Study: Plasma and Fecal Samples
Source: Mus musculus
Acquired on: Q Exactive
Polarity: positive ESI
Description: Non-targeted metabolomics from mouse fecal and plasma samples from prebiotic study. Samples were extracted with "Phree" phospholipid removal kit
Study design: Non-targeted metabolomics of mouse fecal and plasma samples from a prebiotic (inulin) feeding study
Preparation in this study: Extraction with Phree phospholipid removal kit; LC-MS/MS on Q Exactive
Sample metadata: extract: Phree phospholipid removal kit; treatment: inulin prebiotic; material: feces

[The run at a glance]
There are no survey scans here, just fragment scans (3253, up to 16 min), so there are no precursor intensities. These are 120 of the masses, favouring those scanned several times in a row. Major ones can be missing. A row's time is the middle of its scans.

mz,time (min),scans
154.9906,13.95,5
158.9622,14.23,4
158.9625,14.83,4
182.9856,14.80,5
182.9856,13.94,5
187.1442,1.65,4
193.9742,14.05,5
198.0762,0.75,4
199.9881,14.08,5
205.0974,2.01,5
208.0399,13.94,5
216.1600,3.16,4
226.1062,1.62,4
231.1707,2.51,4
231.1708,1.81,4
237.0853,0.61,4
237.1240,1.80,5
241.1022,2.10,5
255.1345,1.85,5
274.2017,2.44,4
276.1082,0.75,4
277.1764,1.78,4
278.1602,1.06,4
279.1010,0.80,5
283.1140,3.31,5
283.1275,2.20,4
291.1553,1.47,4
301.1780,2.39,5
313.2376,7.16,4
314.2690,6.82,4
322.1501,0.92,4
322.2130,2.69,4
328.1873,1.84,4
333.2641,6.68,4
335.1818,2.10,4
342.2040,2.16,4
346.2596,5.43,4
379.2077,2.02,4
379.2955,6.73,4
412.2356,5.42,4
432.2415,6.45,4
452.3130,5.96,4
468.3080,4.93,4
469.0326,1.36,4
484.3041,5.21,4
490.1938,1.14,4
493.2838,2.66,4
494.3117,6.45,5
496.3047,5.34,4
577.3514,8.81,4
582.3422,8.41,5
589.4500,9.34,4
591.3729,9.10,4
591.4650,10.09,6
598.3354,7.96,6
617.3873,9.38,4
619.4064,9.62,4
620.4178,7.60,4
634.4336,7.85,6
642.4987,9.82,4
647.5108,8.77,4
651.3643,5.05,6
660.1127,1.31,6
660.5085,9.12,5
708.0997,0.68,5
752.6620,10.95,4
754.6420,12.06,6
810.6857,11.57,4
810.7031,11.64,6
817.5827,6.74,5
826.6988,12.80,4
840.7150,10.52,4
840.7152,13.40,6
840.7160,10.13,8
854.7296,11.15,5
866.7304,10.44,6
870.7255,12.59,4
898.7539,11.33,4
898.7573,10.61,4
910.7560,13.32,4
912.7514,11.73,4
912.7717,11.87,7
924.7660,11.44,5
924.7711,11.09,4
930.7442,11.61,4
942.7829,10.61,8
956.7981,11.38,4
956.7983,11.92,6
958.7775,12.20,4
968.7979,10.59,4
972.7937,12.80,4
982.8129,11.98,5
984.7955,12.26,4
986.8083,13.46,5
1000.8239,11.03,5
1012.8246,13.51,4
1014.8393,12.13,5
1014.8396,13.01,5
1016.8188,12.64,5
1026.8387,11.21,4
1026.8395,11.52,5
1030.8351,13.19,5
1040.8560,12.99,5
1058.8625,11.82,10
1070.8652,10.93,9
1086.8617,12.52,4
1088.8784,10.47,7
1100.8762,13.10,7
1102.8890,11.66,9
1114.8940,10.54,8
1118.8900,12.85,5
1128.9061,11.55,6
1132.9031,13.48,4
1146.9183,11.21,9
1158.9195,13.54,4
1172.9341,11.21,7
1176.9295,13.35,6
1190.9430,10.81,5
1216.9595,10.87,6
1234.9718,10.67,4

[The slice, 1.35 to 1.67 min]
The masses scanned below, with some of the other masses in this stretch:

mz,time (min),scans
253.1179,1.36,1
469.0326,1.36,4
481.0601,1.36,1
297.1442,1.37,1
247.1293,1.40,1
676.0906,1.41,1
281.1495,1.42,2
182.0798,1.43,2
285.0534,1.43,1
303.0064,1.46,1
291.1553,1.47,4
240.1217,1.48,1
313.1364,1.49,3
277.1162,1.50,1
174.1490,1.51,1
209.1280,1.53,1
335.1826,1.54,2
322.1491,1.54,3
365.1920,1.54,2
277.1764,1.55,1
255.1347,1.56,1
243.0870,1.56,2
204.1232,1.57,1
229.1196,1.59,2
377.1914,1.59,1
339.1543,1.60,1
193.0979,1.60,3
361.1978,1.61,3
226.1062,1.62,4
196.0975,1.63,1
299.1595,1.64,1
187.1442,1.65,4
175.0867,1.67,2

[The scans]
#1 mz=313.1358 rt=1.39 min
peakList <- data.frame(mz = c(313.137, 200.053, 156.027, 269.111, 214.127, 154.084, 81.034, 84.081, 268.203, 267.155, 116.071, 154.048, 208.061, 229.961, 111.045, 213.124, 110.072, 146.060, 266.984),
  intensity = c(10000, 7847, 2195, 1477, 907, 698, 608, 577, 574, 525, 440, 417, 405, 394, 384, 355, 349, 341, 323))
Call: Likely formula C12H22N2O6 ([M+Na]+, ion C12H22N2NaO6+). Likely class: Carboxylic acids and derivatives.

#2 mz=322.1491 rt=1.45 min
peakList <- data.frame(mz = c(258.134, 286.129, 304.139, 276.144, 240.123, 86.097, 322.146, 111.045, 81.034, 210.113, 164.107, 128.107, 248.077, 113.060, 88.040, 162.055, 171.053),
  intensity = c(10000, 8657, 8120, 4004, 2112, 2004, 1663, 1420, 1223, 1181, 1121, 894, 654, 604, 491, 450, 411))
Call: Likely formula C13H23NO8 ([M+H]+, ion C13H24NO8+). Likely class: Carboxylic acids and derivatives.

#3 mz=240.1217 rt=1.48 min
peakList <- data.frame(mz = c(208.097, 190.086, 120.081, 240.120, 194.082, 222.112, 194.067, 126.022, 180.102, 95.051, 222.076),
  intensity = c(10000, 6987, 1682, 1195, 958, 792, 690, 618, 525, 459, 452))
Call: Likely formula C12H17NO4 ([M+H]+, ion C12H18NO4+).

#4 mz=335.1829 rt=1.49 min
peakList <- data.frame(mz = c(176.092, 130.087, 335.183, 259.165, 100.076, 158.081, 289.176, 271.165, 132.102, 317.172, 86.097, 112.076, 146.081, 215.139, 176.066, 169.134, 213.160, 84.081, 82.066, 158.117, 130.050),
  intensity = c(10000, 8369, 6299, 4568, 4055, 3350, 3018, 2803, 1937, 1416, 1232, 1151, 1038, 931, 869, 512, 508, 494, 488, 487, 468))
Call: Likely formula C14H26N2O7 ([M+H]+, ion C14H27N2O7+). Likely class: Carboxylic acids and derivatives.

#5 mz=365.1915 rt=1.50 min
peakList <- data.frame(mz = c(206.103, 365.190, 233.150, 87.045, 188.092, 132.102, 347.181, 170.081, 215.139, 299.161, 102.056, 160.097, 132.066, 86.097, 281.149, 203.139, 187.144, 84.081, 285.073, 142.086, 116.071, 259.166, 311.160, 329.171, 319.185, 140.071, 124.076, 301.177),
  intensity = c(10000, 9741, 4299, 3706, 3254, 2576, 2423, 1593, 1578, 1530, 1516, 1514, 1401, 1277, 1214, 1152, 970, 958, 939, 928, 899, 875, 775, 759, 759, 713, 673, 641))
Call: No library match. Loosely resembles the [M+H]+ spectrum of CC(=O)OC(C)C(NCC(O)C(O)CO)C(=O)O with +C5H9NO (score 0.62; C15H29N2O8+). Tentative formulas, best first: C15H29N2O8+, score 0.88. Top candidate: [M+H]+ of C15H28N2O8. Losses from the precursor: H2O to 347.181, C5H8O4 to 233.150, C6H10O5 to 203.139. Fragments with one fitting formula: 160.097 C7H14NO3+, 132.102 C6H14NO2+, 132.066 C5H10NO3+, 102.056 C4H8NO2+, 87.045 C4H7O2+.

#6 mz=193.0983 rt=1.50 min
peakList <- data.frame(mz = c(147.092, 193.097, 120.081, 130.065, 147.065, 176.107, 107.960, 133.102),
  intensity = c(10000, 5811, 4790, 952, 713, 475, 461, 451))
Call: Assigned product ions: 147.092 C9H11N2+, 130.065 C9H8N+, 120.081 C8H10N+. The ion is C10H13N2O2+.
Candidates for C10H12N2O2 [M+H]+, with the chance of each:
- 2-(aminomethylideneamino)-3-phenylpropanoic acid, NC=NC(Cc1ccccc1)C(=O)O, p=11%
- none of these, p=89%

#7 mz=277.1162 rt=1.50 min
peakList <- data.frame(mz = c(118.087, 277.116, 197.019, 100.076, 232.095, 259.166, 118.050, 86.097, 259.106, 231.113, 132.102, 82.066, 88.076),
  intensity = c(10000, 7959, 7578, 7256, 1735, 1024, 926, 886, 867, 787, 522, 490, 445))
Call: Tentatively Furosine, NC(CCCCNCC(=O)c1ccco1)C(=O)O or a related isomer (C12H18N2O4, [M+Na]+).
Candidates for C12H18N2O4 [M+Na]+, with the chance of each:
- Furosine, NC(CCCCNCC(=O)c1ccco1)C(=O)O, p=49%
- none of these, p=51%

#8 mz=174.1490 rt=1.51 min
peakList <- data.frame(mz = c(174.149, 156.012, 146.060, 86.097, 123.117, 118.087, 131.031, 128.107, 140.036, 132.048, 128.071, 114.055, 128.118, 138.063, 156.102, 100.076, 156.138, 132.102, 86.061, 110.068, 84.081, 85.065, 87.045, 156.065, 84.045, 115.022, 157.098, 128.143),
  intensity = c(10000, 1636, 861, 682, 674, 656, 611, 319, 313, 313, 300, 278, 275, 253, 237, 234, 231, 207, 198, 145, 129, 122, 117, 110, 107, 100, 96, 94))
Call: Fragments: 156.138 C9H18NO+, 132.102 C6H14NO2+, 128.107 C7H14NO+, 118.087 C5H12NO2+, 100.076 C5H10NO+, 86.097 C5H12N+. Likely formula C9H19NO2 ([M+H]+, ion C9H20NO2+).

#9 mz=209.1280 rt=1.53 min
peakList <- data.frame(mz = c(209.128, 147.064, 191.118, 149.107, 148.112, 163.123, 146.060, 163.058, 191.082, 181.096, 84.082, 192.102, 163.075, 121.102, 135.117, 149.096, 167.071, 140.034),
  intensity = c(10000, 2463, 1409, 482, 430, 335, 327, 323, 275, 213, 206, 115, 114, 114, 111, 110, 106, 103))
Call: Ion formula probably C11H17N2O2+. The call may need more than this one scan.

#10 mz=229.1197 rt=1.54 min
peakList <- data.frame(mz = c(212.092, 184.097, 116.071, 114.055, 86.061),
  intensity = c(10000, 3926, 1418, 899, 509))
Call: Likely formula C10H16N2O4 ([M+H]+, ion C10H17N2O4+). Likely class: Carboxylic acids and derivatives.
Candidates for C10H16N2O4 [M+H]+, with the chance of each:
- NC(=O)CCCC(=O)N1CCCC1C(=O)O (in silico), p=21%
- none of these, p=79%

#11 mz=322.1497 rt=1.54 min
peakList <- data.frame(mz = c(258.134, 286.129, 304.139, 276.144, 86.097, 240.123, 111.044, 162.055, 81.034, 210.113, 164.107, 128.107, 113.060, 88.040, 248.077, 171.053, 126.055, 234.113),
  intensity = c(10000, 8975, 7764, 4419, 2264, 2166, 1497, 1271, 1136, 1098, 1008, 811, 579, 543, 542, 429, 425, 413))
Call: Likely formula C13H23NO8 ([M+H]+, ion C13H24NO8+). Likely class: Carboxylic acids and derivatives.

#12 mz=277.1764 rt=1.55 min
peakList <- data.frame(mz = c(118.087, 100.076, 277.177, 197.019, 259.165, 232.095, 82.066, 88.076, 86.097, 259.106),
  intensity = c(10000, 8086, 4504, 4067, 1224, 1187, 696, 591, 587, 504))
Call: Likely formula C12H24N2O5 ([M+H]+, ion C12H25N2O5+). Likely class: Carboxylic acids and derivatives.

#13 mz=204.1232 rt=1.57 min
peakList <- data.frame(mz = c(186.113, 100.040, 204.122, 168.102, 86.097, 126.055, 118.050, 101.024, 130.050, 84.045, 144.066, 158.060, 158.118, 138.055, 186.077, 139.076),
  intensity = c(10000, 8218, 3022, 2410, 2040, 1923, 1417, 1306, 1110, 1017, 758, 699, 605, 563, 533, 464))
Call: The ion is C9H18NO4+.

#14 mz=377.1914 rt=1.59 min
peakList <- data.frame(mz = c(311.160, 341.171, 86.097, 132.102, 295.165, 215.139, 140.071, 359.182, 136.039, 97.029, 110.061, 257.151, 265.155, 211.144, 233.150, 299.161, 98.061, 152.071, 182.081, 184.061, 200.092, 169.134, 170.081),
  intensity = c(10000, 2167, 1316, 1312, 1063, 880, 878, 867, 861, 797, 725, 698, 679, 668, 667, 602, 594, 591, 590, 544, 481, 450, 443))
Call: Ion formula probably C16H29N2O8+. Likely class: Carboxylic acids and derivatives.

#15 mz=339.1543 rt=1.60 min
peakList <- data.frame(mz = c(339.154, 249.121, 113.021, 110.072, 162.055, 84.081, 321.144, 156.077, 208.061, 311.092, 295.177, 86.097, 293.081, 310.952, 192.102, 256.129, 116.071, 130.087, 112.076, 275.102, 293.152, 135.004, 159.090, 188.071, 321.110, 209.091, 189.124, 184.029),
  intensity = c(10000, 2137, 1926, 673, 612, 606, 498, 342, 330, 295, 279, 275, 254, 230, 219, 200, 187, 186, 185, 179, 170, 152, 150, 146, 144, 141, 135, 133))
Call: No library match. No formula scored well. Losses from the precursor: H2O to 321.144. Fragments with one fitting formula: 156.077 C6H10N3O2+, 130.087 C6H12NO2+, 116.071 C5H10NO2+, 86.097 C5H12N+, 84.081 C5H10N+.

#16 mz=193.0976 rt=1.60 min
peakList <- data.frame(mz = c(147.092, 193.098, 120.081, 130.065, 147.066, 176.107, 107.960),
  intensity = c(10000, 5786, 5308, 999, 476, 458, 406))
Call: Assigned ions: 147.092 C9H11N2+, 120.081 C8H10N+. The ion is C10H13N2O2+.
Candidates for C10H12N2O2 [M+H]+, with the chance of each:
- 2-(aminomethylideneamino)-3-phenylpropanoic acid, NC=NC(Cc1ccccc1)C(=O)O, p=11%
- none of these, p=89%

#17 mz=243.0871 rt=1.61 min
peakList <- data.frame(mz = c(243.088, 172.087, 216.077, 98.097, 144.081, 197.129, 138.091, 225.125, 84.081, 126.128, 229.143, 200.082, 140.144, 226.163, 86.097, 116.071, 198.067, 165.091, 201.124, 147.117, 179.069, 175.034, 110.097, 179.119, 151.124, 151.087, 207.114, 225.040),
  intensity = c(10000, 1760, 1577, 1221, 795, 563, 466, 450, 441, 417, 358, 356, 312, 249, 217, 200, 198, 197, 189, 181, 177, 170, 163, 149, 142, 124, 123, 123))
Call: Tentatively lumichrome, Cc1cc2nc3[nH]c(=O)[nH]c(=O)c3nc2cc1C (C12H10N4O2, [M+H]+).

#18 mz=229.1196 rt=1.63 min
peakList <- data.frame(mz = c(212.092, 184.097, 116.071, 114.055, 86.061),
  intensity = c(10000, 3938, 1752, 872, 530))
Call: Likely formula C10H16N2O4 ([M+H]+, ion C10H17N2O4+). Likely class: Carboxylic acids and derivatives.
Candidates for C10H16N2O4 [M+H]+, with the chance of each:
- NC(=O)CCCC(=O)N1CCCC1C(=O)O (in silico), p=21%
- none of these, p=79%

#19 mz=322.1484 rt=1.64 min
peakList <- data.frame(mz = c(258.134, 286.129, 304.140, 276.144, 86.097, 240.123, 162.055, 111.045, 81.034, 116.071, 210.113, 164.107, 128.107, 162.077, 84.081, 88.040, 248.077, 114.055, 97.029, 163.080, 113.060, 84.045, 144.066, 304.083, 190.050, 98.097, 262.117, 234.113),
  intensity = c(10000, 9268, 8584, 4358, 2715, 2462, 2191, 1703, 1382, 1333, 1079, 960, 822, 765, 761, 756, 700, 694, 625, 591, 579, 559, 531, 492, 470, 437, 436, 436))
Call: Likely formula C13H23NO8 ([M+H]+, ion C13H24NO8+). Likely class: Carboxylic acids and derivatives.

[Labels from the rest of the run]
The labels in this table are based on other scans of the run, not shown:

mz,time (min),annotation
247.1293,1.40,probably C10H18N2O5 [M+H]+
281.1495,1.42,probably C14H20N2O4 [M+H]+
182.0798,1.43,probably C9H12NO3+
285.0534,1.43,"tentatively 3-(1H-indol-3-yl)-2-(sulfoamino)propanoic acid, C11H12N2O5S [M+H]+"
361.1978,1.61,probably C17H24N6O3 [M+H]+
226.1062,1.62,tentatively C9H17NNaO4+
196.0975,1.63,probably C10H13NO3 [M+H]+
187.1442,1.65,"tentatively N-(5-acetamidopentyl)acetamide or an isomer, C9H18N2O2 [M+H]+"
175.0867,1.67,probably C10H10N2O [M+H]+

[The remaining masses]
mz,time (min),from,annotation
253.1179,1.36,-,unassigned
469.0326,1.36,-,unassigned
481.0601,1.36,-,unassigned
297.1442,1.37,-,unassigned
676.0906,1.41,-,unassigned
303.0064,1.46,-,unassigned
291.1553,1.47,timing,probably [M+H]+ of the molecule that gives 313.1364 (C12H22N2O6)
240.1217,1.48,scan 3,probably C12H17NO4 [M+H]+
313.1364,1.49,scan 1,probably C12H22N2O6 [M+Na]+
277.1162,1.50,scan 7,"tentatively Furosine or an isomer, C12H18N2O4 [M+Na]+"
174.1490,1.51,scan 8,probably C9H19NO2 [M+H]+
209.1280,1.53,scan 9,tentatively C11H17N2O2+
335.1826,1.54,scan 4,probably C14H26N2O7 [M+H]+
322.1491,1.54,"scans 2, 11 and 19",probably C13H23NO8 [M+H]+
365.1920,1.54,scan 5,unassigned
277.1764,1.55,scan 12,probably C12H24N2O5 [M+H]+
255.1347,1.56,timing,probably [M+H]+ of the molecule that gives 277.1162 (tentatively Furosine or an isomer)
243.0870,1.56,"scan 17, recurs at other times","tentatively lumichrome, C12H10N4O2 [M+H]+ (perhaps background, or a peak's tail)"
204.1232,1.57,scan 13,C9H18NO4+
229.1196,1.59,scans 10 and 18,probably C10H16N2O4 [M+H]+
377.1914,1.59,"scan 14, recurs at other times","tentatively C16H29N2O8+ (perhaps background, or a peak's tail)"
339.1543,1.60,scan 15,unassigned
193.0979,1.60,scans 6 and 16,C10H13N2O2+
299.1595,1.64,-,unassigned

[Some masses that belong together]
- At 1.49 min, 2 masses probably come from one molecule, C12H22N2O6: 313.1364 [M+Na]+ and 291.1553 [M+H]+.
- At 1.50 min, 2 masses probably come from one molecule, tentatively Furosine or an isomer (C12H18N2O4): 277.1162 [M+Na]+ and 255.1347 [M+H]+.